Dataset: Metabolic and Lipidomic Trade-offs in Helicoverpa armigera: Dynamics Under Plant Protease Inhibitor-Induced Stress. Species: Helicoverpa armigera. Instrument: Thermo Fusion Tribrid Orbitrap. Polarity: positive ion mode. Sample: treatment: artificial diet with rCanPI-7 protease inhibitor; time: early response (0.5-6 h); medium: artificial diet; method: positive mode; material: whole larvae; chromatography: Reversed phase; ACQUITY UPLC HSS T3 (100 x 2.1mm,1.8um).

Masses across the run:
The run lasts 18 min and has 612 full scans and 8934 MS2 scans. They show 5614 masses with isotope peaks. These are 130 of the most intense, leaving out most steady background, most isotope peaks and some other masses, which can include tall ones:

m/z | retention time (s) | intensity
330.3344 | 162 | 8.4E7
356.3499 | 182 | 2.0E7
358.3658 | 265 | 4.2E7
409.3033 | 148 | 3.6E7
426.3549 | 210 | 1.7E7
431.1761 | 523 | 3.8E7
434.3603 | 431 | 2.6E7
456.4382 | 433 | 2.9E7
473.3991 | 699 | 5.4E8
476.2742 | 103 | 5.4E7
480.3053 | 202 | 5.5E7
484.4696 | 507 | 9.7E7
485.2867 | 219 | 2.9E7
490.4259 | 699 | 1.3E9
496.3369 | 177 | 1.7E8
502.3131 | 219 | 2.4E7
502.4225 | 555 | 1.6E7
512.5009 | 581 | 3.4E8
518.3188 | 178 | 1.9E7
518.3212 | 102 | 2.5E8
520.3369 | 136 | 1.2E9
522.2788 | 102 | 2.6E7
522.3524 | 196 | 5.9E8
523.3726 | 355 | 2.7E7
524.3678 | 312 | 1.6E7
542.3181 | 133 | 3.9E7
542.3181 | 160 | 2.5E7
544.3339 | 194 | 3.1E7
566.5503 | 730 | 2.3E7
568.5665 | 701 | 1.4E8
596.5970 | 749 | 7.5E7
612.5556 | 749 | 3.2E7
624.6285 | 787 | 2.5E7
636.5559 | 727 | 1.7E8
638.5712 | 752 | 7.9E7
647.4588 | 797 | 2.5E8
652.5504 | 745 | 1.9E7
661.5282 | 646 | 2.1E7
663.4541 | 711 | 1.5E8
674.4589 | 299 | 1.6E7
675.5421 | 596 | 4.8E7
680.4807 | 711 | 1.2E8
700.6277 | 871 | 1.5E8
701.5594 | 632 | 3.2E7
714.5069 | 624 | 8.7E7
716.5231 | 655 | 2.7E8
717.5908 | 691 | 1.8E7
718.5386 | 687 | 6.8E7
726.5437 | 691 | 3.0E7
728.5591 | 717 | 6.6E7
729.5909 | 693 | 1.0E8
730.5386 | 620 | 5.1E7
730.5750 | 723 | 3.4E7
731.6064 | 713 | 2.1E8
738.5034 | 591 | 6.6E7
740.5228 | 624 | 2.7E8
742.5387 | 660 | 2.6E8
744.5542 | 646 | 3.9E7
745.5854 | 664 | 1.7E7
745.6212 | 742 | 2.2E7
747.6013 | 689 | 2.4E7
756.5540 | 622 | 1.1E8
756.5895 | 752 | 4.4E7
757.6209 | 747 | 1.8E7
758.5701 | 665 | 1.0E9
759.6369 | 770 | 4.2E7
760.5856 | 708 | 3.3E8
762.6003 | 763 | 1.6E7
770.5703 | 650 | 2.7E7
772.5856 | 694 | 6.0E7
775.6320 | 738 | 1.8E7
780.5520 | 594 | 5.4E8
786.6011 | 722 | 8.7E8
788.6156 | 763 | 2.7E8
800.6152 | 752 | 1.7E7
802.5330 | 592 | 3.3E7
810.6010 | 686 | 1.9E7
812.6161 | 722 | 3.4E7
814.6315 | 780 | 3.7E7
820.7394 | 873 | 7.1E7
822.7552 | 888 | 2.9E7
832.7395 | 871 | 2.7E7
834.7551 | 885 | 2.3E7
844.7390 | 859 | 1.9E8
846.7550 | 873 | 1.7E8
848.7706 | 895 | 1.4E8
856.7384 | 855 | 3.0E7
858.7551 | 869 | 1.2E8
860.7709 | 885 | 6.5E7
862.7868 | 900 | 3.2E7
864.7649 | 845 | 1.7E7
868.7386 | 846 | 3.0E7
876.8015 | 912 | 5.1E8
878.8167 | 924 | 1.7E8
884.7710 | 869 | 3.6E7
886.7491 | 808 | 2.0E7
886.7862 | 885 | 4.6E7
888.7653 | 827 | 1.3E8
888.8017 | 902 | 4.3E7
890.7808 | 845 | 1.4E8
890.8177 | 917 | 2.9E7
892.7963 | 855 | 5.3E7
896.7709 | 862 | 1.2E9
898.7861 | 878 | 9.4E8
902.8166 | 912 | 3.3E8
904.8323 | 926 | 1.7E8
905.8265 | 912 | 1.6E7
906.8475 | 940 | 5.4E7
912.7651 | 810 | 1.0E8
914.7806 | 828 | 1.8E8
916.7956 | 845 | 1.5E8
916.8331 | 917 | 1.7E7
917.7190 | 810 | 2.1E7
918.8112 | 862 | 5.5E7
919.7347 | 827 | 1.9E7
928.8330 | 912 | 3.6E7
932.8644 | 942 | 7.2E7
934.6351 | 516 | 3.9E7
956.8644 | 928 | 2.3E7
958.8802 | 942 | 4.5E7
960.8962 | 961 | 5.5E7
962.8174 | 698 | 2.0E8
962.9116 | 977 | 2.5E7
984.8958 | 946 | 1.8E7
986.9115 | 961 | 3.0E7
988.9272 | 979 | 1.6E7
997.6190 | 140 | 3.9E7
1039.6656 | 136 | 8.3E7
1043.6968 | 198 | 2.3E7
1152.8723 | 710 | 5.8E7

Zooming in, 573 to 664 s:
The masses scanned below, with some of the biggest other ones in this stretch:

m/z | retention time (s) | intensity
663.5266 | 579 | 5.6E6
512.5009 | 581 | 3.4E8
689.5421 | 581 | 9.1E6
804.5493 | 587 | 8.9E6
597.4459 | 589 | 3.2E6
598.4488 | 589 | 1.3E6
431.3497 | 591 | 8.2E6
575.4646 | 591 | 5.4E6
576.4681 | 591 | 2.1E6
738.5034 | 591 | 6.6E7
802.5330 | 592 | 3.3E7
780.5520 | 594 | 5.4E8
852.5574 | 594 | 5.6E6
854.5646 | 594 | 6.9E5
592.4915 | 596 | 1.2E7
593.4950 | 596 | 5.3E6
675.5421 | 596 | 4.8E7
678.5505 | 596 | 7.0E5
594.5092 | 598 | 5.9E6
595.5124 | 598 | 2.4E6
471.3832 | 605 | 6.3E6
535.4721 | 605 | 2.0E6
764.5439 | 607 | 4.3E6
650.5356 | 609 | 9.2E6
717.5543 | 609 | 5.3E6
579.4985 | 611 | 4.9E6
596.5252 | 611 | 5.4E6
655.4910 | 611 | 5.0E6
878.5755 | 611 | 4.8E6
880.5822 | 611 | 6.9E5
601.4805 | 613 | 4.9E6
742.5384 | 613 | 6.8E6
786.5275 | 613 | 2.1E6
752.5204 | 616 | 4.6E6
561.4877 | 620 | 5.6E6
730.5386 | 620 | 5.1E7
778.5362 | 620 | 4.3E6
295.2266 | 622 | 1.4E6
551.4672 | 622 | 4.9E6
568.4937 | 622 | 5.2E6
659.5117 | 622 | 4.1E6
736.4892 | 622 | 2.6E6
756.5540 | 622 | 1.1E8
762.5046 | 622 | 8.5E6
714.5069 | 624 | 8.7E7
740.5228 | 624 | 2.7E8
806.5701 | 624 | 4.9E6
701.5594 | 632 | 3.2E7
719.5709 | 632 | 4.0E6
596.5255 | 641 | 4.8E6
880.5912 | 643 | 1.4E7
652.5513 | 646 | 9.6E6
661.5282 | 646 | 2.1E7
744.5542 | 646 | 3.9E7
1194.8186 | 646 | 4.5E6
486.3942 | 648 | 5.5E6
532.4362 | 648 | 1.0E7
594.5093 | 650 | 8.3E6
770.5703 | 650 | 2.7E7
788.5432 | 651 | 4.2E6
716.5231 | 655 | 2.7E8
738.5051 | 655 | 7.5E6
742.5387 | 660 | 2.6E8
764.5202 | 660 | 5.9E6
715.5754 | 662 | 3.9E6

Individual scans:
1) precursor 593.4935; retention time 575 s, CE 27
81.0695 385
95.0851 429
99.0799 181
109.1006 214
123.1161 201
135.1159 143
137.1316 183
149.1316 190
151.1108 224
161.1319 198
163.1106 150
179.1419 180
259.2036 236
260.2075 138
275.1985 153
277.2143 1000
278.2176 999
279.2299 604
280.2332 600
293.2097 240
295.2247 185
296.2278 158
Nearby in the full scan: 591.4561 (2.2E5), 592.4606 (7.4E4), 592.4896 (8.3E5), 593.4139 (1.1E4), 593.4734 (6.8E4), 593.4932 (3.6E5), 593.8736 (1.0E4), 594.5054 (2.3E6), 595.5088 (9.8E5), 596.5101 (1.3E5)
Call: Tentative composition C36H66NO5+. The selected precursor is its M+1 isotope peak.

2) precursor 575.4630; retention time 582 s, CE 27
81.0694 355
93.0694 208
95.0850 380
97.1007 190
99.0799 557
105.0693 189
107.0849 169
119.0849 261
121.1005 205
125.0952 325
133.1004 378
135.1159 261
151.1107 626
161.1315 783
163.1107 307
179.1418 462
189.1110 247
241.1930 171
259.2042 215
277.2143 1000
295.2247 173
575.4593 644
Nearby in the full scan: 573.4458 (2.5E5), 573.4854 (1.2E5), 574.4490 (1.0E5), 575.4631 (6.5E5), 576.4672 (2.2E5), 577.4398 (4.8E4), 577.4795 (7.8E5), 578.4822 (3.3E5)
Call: Tentative composition C36H63O5+. This ion alone may not settle the call.
Peak assignments: 575.4593 precursor; 295.2247 C18H31O3+; 277.2143 C18H29O2+; 259.2042 C18H27O+; 241.1930 C18H25+; 189.1110 C9H17O4+; 179.1418 C12H19O+; 163.1107 C11H15O+; 161.1315 C12H17+; 151.1107 C10H15O+; 135.1159 C10H15+; 133.1004 C10H13+; 125.0952 C8H13O+; 121.1005 C9H13+; 119.0849 C9H11+; 107.0849 C8H11+; 105.0693 C8H9+; 99.0799 C6H11O+; 97.1007 C7H13+; 95.0850 C7H11+; 93.0694 C7H9+; 81.0694 C6H9+

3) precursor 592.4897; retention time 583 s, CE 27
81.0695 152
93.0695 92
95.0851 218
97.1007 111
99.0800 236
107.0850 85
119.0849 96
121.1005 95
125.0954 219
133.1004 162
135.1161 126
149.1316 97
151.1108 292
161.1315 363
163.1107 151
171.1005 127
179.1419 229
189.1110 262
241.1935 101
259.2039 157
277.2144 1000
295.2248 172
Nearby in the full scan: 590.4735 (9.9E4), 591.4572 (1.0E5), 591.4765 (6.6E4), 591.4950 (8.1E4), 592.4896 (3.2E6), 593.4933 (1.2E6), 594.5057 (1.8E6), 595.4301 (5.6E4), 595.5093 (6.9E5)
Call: Tentative composition C36H66NO5+.
Peak assignments: 295.2248 C18H31O3+; 277.2144 C18H29O2+; 259.2039 C18H27O+; 241.1935 C18H25+; 189.1110 C9H17O4+; 179.1419 C12H19O+; 171.1005 C9H15O3+; 163.1107 C11H15O+; 161.1315 C12H17+; 151.1108 C10H15O+; 149.1316 C11H17+; 135.1161 C10H15+; 133.1004 C10H13+; 125.0954 C8H13O+; 121.1005 C9H13+; 119.0849 C9H11+; 107.0850 C8H11+; 99.0800 C6H11O+; 97.1007 C7H13+; 95.0851 C7H11+; 93.0695 C7H9+; 81.0695 C6H9+

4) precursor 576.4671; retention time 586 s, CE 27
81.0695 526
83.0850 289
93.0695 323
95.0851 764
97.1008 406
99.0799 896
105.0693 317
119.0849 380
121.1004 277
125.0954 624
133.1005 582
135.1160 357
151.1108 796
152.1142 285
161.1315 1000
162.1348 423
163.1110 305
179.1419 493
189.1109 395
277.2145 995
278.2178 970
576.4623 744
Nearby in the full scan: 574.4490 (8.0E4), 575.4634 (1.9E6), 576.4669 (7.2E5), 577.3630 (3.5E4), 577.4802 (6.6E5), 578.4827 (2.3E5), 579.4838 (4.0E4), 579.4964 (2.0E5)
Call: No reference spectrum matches. No formula scored well. Small ions: 161.1315 C12H17+, 135.1160 C10H15+, 133.1005 C10H13+, 121.1004 C9H13+, 119.0849 C9H11+, 105.0693 C8H9+, 97.1008 C7H13+, 95.0851 C7H11+, 93.0695 C7H9+, 83.0850 C6H11+, 81.0695 C6H9+.

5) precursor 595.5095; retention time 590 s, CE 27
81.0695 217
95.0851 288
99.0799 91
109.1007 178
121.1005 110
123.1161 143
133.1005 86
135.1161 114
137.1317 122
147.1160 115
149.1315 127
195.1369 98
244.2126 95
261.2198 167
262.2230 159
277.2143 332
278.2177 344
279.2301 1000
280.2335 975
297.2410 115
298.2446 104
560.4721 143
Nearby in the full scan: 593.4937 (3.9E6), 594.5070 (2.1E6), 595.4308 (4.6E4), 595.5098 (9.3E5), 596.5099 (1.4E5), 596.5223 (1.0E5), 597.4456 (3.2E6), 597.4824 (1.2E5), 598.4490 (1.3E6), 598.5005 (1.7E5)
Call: Likely formula C36H64O5 ([M+NH4]+, ion C36H68NO5+). The selected precursor is its M+1 isotope peak.

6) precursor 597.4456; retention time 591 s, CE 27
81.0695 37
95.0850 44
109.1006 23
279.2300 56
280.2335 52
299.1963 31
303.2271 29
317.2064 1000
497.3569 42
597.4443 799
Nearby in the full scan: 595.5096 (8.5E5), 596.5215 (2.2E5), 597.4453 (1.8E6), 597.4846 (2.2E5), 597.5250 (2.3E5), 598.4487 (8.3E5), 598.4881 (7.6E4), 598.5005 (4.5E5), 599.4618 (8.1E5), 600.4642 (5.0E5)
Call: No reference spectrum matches. Ranked ion formulas (unconfirmed): C36H62NaO5+, score 0.09.

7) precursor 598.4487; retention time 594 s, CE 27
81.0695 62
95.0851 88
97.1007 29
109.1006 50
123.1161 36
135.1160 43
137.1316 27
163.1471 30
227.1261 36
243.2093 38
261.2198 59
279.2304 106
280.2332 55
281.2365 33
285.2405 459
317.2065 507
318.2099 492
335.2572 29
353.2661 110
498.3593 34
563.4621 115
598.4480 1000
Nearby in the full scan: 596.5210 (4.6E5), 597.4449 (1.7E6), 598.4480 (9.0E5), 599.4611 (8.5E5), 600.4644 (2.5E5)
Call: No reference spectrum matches. No formula scored well. Small ions: 163.1471 C12H19+, 137.1316 C10H17+, 135.1160 C10H15+, 123.1161 C9H15+, 109.1006 C8H13+, 97.1007 C7H13+, 95.0851 C7H11+, 81.0695 C6H9+.

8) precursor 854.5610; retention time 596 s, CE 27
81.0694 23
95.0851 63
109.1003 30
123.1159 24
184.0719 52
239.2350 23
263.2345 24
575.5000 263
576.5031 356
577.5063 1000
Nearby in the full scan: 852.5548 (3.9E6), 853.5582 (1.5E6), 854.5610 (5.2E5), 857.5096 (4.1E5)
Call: Tentatively the lipid PI 34:2 (C43H79O13P, [M+NH4]+). The selected precursor is its M+2 isotope peak.

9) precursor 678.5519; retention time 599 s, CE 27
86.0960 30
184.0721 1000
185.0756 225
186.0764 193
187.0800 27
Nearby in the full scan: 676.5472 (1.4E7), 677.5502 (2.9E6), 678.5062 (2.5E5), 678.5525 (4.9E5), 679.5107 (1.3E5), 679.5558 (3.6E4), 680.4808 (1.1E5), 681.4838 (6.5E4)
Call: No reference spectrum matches. Ranked ion formulas (unconfirmed): C36H77N3O6P+, score 0.23.

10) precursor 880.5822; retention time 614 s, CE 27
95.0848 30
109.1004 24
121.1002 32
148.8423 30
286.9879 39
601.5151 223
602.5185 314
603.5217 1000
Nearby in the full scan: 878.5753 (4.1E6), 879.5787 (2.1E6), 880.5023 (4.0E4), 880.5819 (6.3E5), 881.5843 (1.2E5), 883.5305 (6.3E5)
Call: Likely the lipid PI 36:3 (C45H81O13P, [M+NH4]+). The selected precursor is its M+2 isotope peak.

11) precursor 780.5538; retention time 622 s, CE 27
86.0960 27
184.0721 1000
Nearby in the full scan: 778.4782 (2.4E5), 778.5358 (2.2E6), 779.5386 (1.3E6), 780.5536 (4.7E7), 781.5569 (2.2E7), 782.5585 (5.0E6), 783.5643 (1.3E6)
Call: Likely formula C44H78NO8P ([M+H]+, ion C44H79NO8P+).
Peak assignments: 184.0721 C5H15NO4P+

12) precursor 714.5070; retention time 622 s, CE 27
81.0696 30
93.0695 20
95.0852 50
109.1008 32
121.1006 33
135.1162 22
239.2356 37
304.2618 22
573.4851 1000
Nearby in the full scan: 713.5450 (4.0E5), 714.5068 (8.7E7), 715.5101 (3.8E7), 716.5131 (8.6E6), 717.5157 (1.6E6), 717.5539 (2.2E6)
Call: Lipid: PE 34:3 (C39H72NO8P, [M+H]+).
Peak assignments: 573.4851 C37H65O4+; 95.0852 C7H11+

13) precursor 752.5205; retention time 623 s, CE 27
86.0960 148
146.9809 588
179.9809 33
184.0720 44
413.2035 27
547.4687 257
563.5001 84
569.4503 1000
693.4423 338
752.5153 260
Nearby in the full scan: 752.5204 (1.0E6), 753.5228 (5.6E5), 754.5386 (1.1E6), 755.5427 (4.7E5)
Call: Likely formula C40H76NO8P ([M+Na]+, ion C40H76NNaO8P+). Likely class: Glycerophospholipids.
Peak assignments: 752.5153 precursor; 693.4423 C37H67NaO8P+ (loss of C3H9N); 146.9809 C2H5NaO4P+; 86.0960 C5H12N+

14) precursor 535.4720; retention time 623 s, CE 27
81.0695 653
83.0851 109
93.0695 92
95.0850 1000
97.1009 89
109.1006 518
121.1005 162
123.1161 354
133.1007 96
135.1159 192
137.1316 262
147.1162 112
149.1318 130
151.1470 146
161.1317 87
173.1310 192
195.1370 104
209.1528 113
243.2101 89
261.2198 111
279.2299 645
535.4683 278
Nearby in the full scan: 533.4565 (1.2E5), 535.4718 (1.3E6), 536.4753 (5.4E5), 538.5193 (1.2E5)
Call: Composition C34H63O4+; not identified further.
Peak assignments: 535.4683 precursor; 279.2299 C18H31O2+; 261.2198 C18H29O+; 243.2101 C18H27+; 209.1528 C13H21O2+; 195.1370 C12H19O2+; 173.1310 C13H17+; 161.1317 C12H17+; 151.1470 C11H19+; 149.1318 C11H17+; 147.1162 C11H15+; 137.1316 C10H17+; 135.1159 C10H15+; 133.1007 C10H13+; 123.1161 C9H15+; 121.1005 C9H13+; 109.1006 C8H13+; 97.1009 C7H13+; 95.0850 C7H11+; 93.0695 C7H9+; 83.0851 C6H11+; 81.0695 C6H9+

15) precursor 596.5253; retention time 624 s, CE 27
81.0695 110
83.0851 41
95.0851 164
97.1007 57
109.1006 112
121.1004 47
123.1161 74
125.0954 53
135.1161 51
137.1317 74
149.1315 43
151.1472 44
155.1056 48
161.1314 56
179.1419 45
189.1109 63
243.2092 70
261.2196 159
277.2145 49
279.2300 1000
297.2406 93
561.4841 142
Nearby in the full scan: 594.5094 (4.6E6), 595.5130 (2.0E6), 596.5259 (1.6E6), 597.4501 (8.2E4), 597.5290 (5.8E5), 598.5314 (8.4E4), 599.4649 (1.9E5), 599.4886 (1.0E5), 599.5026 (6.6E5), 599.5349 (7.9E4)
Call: Likely formula C36H66O5 ([M+NH4]+, ion C36H70NO5+). Likely class: Fatty Acyls.
Peak assignments: 561.4841 C36H65O4+ (loss of H2O + NH3); 297.2406 C18H33O3+; 279.2300 C18H31O2+; 277.2145 C18H29O2+; 261.2196 C18H29O+; 243.2092 C18H27+; 189.1109 C9H17O4+; 179.1419 C12H19O+; 161.1314 C12H17+; 155.1056 C9H15O2+; 151.1472 C11H19+; 149.1315 C11H17+; 137.1317 C10H17+; 135.1161 C10H15+; 125.0954 C8H13O+; 123.1161 C9H15+; 121.1004 C9H13+; 109.1006 C8H13+; 97.1007 C7H13+; 95.0851 C7H11+; 83.0851 C6H11+; 81.0695 C6H9+
Candidates for C36H66O5 [M+NH4]+, with the chance of each: CCCCCCC(O)CC=CCCCCCCCC(=O)OC(CC=CCCCCCCCC(=O)O)CCCCCC, p=0.08; CCCCCCC(O)CC=CCCCCCCCC(=O)OC(=O)CCCCCCCC=CCC(O)CCCCCC, p=0.03; not listed, p=0.89

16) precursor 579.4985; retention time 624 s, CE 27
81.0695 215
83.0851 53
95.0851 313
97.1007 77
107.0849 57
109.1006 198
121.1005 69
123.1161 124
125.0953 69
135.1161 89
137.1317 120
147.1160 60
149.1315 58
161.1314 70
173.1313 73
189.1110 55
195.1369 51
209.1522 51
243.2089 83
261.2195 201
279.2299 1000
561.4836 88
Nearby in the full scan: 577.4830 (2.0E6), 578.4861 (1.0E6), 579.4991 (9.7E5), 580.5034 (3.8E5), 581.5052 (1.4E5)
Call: Appears at about the same time as scan 15, and the two masses fit one molecule, C36H66O5, as [M+NH4]+ there and [M+H]+ here. That would make the ion C36H67O5+.
Peak assignments: 561.4836 C36H65O4+ (loss of H2O); 279.2299 C18H31O2+; 261.2195 C18H29O+; 243.2089 C18H27+; 209.1522 C13H21O2+; 195.1369 C12H19O2+; 189.1110 C9H17O4+; 173.1313 C13H17+; 161.1314 C12H17+; 149.1315 C11H17+; 147.1160 C11H15+; 137.1317 C10H17+; 135.1161 C10H15+; 125.0953 C8H13O+; 123.1161 C9H15+; 121.1005 C9H13+; 109.1006 C8H13+; 107.0849 C8H11+; 97.1007 C7H13+; 95.0851 C7H11+; 83.0851 C6H11+; 81.0695 C6H9+
Candidates for C36H66O5 [M+H]+, with the chance of each: CCCCCCC(O)CC=CCCCCCCCC(=O)OC(CC=CCCCCCCCC(=O)O)CCCCCC, p=0.14; CCCCCCC(CCCCCCCCCCC(=O)O)OC(=O)CCCCCCCC=CCC1OC1CCCCC (in silico), p=0.07; CCCCCC=CCC(CCCCCCCCC(=O)O)OC(CC=CCCCCC)CCCCCCCCC(=O)O, p=0.05; CCCCCC=CCCC(CCCCCCCC(=O)O)OC(CCC=CCCCCC)CCCCCCCC(=O)O, p=0.03; not listed, p=0.71

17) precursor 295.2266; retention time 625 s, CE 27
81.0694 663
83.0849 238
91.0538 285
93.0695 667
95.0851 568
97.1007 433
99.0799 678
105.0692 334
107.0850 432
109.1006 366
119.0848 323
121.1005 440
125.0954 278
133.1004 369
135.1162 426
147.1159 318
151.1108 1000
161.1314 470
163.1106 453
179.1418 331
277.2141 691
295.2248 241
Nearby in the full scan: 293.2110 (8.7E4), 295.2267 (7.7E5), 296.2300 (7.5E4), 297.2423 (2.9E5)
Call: Composition C18H31O3+; not identified further.
Peak assignments: 295.2248 precursor; 277.2141 C18H29O2+ (loss of H2O); 179.1418 C12H19O+; 163.1106 C11H15O+; 161.1314 C12H17+; 151.1108 C10H15O+; 147.1159 C11H15+; 135.1162 C10H15+; 133.1004 C10H13+; 125.0954 C8H13O+; 121.1005 C9H13+; 119.0848 C9H11+; 109.1006 C8H13+; 107.0850 C8H11+; 105.0692 C8H9+; 99.0799 C6H11O+; 97.1007 C7H13+; 95.0851 C7H11+; 93.0695 C7H9+; 91.0538 C7H7+; 83.0849 C6H11+; 81.0694 C6H9+

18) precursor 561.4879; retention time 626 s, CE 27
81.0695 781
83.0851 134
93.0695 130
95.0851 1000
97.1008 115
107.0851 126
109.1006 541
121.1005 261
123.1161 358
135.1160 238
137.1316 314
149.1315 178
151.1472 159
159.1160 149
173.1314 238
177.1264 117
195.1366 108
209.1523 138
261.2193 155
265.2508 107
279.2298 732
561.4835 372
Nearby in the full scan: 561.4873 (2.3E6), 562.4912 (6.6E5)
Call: Composition C36H65O4+; not identified further.
Peak assignments: 561.4835 precursor; 279.2298 C18H31O2+; 265.2508 C18H33O+; 261.2193 C18H29O+; 209.1523 C13H21O2+; 195.1366 C12H19O2+; 177.1264 C12H17O+; 173.1314 C13H17+; 159.1160 C12H15+; 151.1472 C11H19+; 149.1315 C11H17+; 137.1316 C10H17+; 135.1160 C10H15+; 123.1161 C9H15+; 121.1005 C9H13+; 109.1006 C8H13+; 107.0851 C8H11+; 97.1008 C7H13+; 95.0851 C7H11+; 93.0695 C7H9+; 83.0851 C6H11+; 81.0695 C6H9+

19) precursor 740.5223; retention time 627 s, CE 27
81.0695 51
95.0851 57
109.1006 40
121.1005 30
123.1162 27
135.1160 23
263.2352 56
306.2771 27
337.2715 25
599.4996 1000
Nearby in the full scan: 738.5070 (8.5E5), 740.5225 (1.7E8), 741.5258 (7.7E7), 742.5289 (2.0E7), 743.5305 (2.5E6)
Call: phosphatidylethanolamine; PE 36:4; C41H74NO8P; [M+H]+. Sum composition; the individual chains are not resolved.
Peak assignments: 599.4996 C39H67O4+; 263.2352 C18H31O+; 95.0851 C7H11+; 81.0695 C6H9+

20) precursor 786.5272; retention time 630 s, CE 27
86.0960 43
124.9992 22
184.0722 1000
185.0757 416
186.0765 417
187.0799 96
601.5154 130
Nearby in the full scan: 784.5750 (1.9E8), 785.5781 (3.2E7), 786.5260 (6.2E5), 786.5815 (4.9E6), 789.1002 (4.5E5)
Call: Likely the lipid PS 36:3 (C42H76NO10P, [M+H]+). This scan alone may not settle the call. The spectrum may be mixed.
Peak assignments: 601.5154 C39H69O4+; 186.0765 C8H12NO4+; 184.0722 C5H15NO4P+; 86.0960 C5H12N+

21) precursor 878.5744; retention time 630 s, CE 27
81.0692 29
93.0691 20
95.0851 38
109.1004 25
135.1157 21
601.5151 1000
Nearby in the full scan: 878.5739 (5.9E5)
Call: PI 36:3, C45H81O13P, [M+NH4]+; phosphatidylinositol by its class-specific fragments.
Peak assignments: 601.5151 C39H69O4+

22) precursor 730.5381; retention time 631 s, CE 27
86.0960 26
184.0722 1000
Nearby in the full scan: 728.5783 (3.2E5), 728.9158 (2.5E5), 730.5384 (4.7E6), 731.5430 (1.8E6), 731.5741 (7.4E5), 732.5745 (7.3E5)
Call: Composition C40H77NO8P+; not identified further.
Peak assignments: 184.0722 C5H15NO4P+

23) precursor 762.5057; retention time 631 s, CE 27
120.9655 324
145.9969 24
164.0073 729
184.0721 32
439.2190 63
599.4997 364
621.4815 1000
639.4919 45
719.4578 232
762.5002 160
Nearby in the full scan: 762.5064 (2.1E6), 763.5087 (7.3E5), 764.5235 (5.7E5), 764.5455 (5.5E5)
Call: Comes out with scan 19, and the two masses fit one molecule, C41H74NO8P, as [M+H]+ there and [M+Na]+ here. The ion is then C41H74NNaO8P+.
Peak assignments: 762.5002 precursor; 719.4578 C39H69NaO8P+ (loss of C2H5N); 621.4815 C39H66NaO4+; 164.0073 C2H8NNaO4P+

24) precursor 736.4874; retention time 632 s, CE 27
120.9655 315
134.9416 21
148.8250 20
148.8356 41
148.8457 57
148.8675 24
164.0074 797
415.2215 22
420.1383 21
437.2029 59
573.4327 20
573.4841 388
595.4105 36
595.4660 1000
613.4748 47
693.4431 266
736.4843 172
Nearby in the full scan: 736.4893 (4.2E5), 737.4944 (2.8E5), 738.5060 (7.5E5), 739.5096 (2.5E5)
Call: Appears at about the same time as scan 12, and the two masses fit one molecule, C39H72NO8P, as [M+H]+ there and [M+Na]+ here. That would make the ion C39H72NNaO8P+.
Peak assignments: 736.4843 precursor; 693.4431 C37H67NaO8P+ (loss of C2H5N); 595.4660 C37H64NaO4+; 437.2029 C21H35NaO6P+; 164.0074 C2H8NNaO4P+

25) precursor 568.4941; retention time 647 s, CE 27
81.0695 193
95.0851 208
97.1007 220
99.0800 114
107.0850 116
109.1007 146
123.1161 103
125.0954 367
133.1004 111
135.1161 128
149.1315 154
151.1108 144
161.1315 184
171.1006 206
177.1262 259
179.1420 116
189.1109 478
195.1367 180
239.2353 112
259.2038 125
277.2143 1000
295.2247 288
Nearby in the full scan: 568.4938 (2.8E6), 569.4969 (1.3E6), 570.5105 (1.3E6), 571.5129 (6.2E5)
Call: Tentative composition C34H66NO5+.
Peak assignments: 295.2247 C18H31O3+; 277.2143 C18H29O2+; 259.2038 C18H27O+; 239.2353 C16H31O+; 195.1367 C12H19O2+; 189.1109 C9H17O4+; 179.1420 C12H19O+; 177.1262 C12H17O+; 171.1006 C9H15O3+; 161.1315 C12H17+; 151.1108 C10H15O+; 149.1315 C11H17+; 135.1161 C10H15+; 133.1004 C10H13+; 125.0954 C8H13O+; 123.1161 C9H15+; 109.1007 C8H13+; 107.0850 C8H11+; 99.0800 C6H11O+; 97.1007 C7H13+; 95.0851 C7H11+; 81.0695 C6H9+

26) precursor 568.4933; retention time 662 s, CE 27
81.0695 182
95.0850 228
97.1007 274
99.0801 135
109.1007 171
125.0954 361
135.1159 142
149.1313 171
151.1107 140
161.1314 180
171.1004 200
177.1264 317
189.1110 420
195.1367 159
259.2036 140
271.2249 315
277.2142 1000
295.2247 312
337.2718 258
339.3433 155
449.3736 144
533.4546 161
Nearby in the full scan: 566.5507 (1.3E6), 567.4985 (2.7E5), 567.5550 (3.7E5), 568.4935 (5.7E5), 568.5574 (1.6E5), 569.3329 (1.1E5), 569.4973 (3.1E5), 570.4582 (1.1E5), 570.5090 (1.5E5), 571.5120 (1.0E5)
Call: Lipid: DG 31:2 (C34H62O5, [M+NH4]+).
Peak assignments: 533.4546 C34H61O4+ (loss of H2O + NH3); 337.2718 C21H37O3+; 295.2247 C18H31O3+; 277.2142 C18H29O2+; 271.2249 C16H31O3+; 259.2036 C18H27O+; 195.1367 C12H19O2+; 189.1110 C9H17O4+; 177.1264 C12H17O+; 171.1004 C9H15O3+; 161.1314 C12H17+; 151.1107 C10H15O+; 149.1313 C11H17+; 135.1159 C10H15+; 125.0954 C8H13O+; 109.1007 C8H13+; 99.0801 C6H11O+; 97.1007 C7H13+; 95.0850 C7H11+; 81.0695 C6H9+

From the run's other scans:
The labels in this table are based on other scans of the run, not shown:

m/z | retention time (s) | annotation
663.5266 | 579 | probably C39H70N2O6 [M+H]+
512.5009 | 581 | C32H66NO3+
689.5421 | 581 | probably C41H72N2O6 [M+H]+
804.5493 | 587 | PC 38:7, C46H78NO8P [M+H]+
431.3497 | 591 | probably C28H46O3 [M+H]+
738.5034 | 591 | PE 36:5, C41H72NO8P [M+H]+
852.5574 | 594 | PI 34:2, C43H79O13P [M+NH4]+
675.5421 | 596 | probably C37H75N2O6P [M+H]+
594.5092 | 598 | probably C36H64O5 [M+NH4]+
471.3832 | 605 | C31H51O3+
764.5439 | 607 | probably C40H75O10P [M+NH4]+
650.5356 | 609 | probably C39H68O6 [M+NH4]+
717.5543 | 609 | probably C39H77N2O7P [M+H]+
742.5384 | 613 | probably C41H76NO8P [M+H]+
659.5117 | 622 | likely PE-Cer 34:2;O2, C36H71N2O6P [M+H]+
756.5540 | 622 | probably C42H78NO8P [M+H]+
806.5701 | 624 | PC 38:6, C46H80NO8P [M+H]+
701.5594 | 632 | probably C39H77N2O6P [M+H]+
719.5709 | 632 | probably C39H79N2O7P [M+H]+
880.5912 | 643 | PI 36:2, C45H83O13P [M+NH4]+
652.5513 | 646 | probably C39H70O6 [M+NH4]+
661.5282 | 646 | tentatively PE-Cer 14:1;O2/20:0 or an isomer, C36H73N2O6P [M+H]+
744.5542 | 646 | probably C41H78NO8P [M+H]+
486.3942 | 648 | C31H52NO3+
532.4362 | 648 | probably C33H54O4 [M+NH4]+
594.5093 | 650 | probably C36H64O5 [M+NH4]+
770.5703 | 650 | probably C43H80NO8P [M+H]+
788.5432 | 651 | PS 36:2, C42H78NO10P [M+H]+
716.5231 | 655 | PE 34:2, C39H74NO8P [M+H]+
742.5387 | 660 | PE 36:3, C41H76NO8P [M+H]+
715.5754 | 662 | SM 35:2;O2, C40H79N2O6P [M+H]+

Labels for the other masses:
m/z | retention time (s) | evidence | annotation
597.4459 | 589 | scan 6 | unknown
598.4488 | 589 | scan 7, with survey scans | probably an isotope peak of 597.4459
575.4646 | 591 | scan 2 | tentatively C36H63O5+
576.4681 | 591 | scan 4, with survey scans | probably an isotope peak of 575.4646
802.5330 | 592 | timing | probably [M+Na]+ of the molecule that gives 780.5520 (C44H78NO8P)
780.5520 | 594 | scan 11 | probably C44H78NO8P [M+H]+
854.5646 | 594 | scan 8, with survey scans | probably an isotope peak of 852.5574
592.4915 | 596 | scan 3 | tentatively C36H66NO5+
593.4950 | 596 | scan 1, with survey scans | probably an isotope peak of 592.4915
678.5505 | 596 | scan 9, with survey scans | probably an isotope peak of 675.5421
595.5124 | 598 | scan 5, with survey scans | probably an isotope peak of 594.5092
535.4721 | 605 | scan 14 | C34H63O4+
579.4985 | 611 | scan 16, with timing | probably [M+H]+ of the molecule that gives 596.5252 (C36H66O5)
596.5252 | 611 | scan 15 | probably C36H66O5 [M+NH4]+
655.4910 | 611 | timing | probably [M+Na]+ of the molecule that gives 650.5356 (C39H68O6)
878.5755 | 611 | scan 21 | PI 36:3, C45H81O13P [M+NH4]+
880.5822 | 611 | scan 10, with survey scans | probably an isotope peak of 878.5755
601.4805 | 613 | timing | probably [M+Na]+ of the molecule that gives 596.5252 (C36H66O5)
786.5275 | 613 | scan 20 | likely PS 36:3, C42H76NO10P [M+H]+ (the spectrum may be mixed)
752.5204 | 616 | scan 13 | probably C40H76NO8P [M+Na]+
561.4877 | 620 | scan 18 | C36H65O4+
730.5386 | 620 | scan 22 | C40H77NO8P+
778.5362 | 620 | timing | probably [M+Na]+ of the molecule that gives 756.5540 (C42H78NO8P)
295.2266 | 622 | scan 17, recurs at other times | C18H31O3+ (perhaps background, or a peak's tail)
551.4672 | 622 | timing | probably [M+H]+ of the molecule that gives 568.4937 (DG 31:2)
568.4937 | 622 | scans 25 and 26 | DG 31:2, C34H62O5 [M+NH4]+
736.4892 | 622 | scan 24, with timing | probably [M+Na]+ of the molecule that gives 714.5069 (PE 34:3)
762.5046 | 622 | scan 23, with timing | probably [M+Na]+ of the molecule that gives 740.5228 (PE 36:4)
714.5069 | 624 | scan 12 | PE 34:3, C39H72NO8P [M+H]+
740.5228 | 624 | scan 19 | PE 36:4, C41H74NO8P [M+H]+
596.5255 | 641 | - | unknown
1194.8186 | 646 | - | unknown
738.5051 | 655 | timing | probably [M+Na]+ of the molecule that gives 716.5231 (PE 34:2)
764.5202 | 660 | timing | probably [M+Na]+ of the molecule that gives 742.5387 (PE 36:3)

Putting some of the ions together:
- At 594 s, 2 masses probably come from one molecule, C44H78NO8P: 780.5520 [M+H]+ and 802.5330 [M+Na]+.
- At 609 s, 2 masses probably come from one molecule, C39H68O6: 650.5356 [M+NH4]+ and 655.4910 [M+Na]+.
- At 611 s, 3 masses probably come from one molecule, C36H66O5: 596.5252 [M+NH4]+, 579.4985 [M+H]+ and 601.4805 [M+Na]+.
- At 622 s, 2 masses probably come from one molecule, DG 31:2 (C34H62O5): 568.4937 [M+NH4]+ and 551.4672 [M+H]+.
- At 622 s, 2 masses probably come from one molecule, C42H78NO8P: 756.5540 [M+H]+ and 778.5362 [M+Na]+.
- At 624 s, 2 masses probably come from one molecule, PE 36:4 (C41H74NO8P): 740.5228 [M+H]+ and 762.5046 [M+Na]+.
- At 624 s, 2 masses probably come from one molecule, PE 34:3 (C39H72NO8P): 714.5069 [M+H]+ and 736.4892 [M+Na]+.
- At 655 s, 2 masses probably come from one molecule, PE 34:2 (C39H74NO8P): 716.5231 [M+H]+ and 738.5051 [M+Na]+.
- At 660 s, 2 masses probably come from one molecule, PE 36:3 (C41H76NO8P): 742.5387 [M+H]+ and 764.5202 [M+Na]+.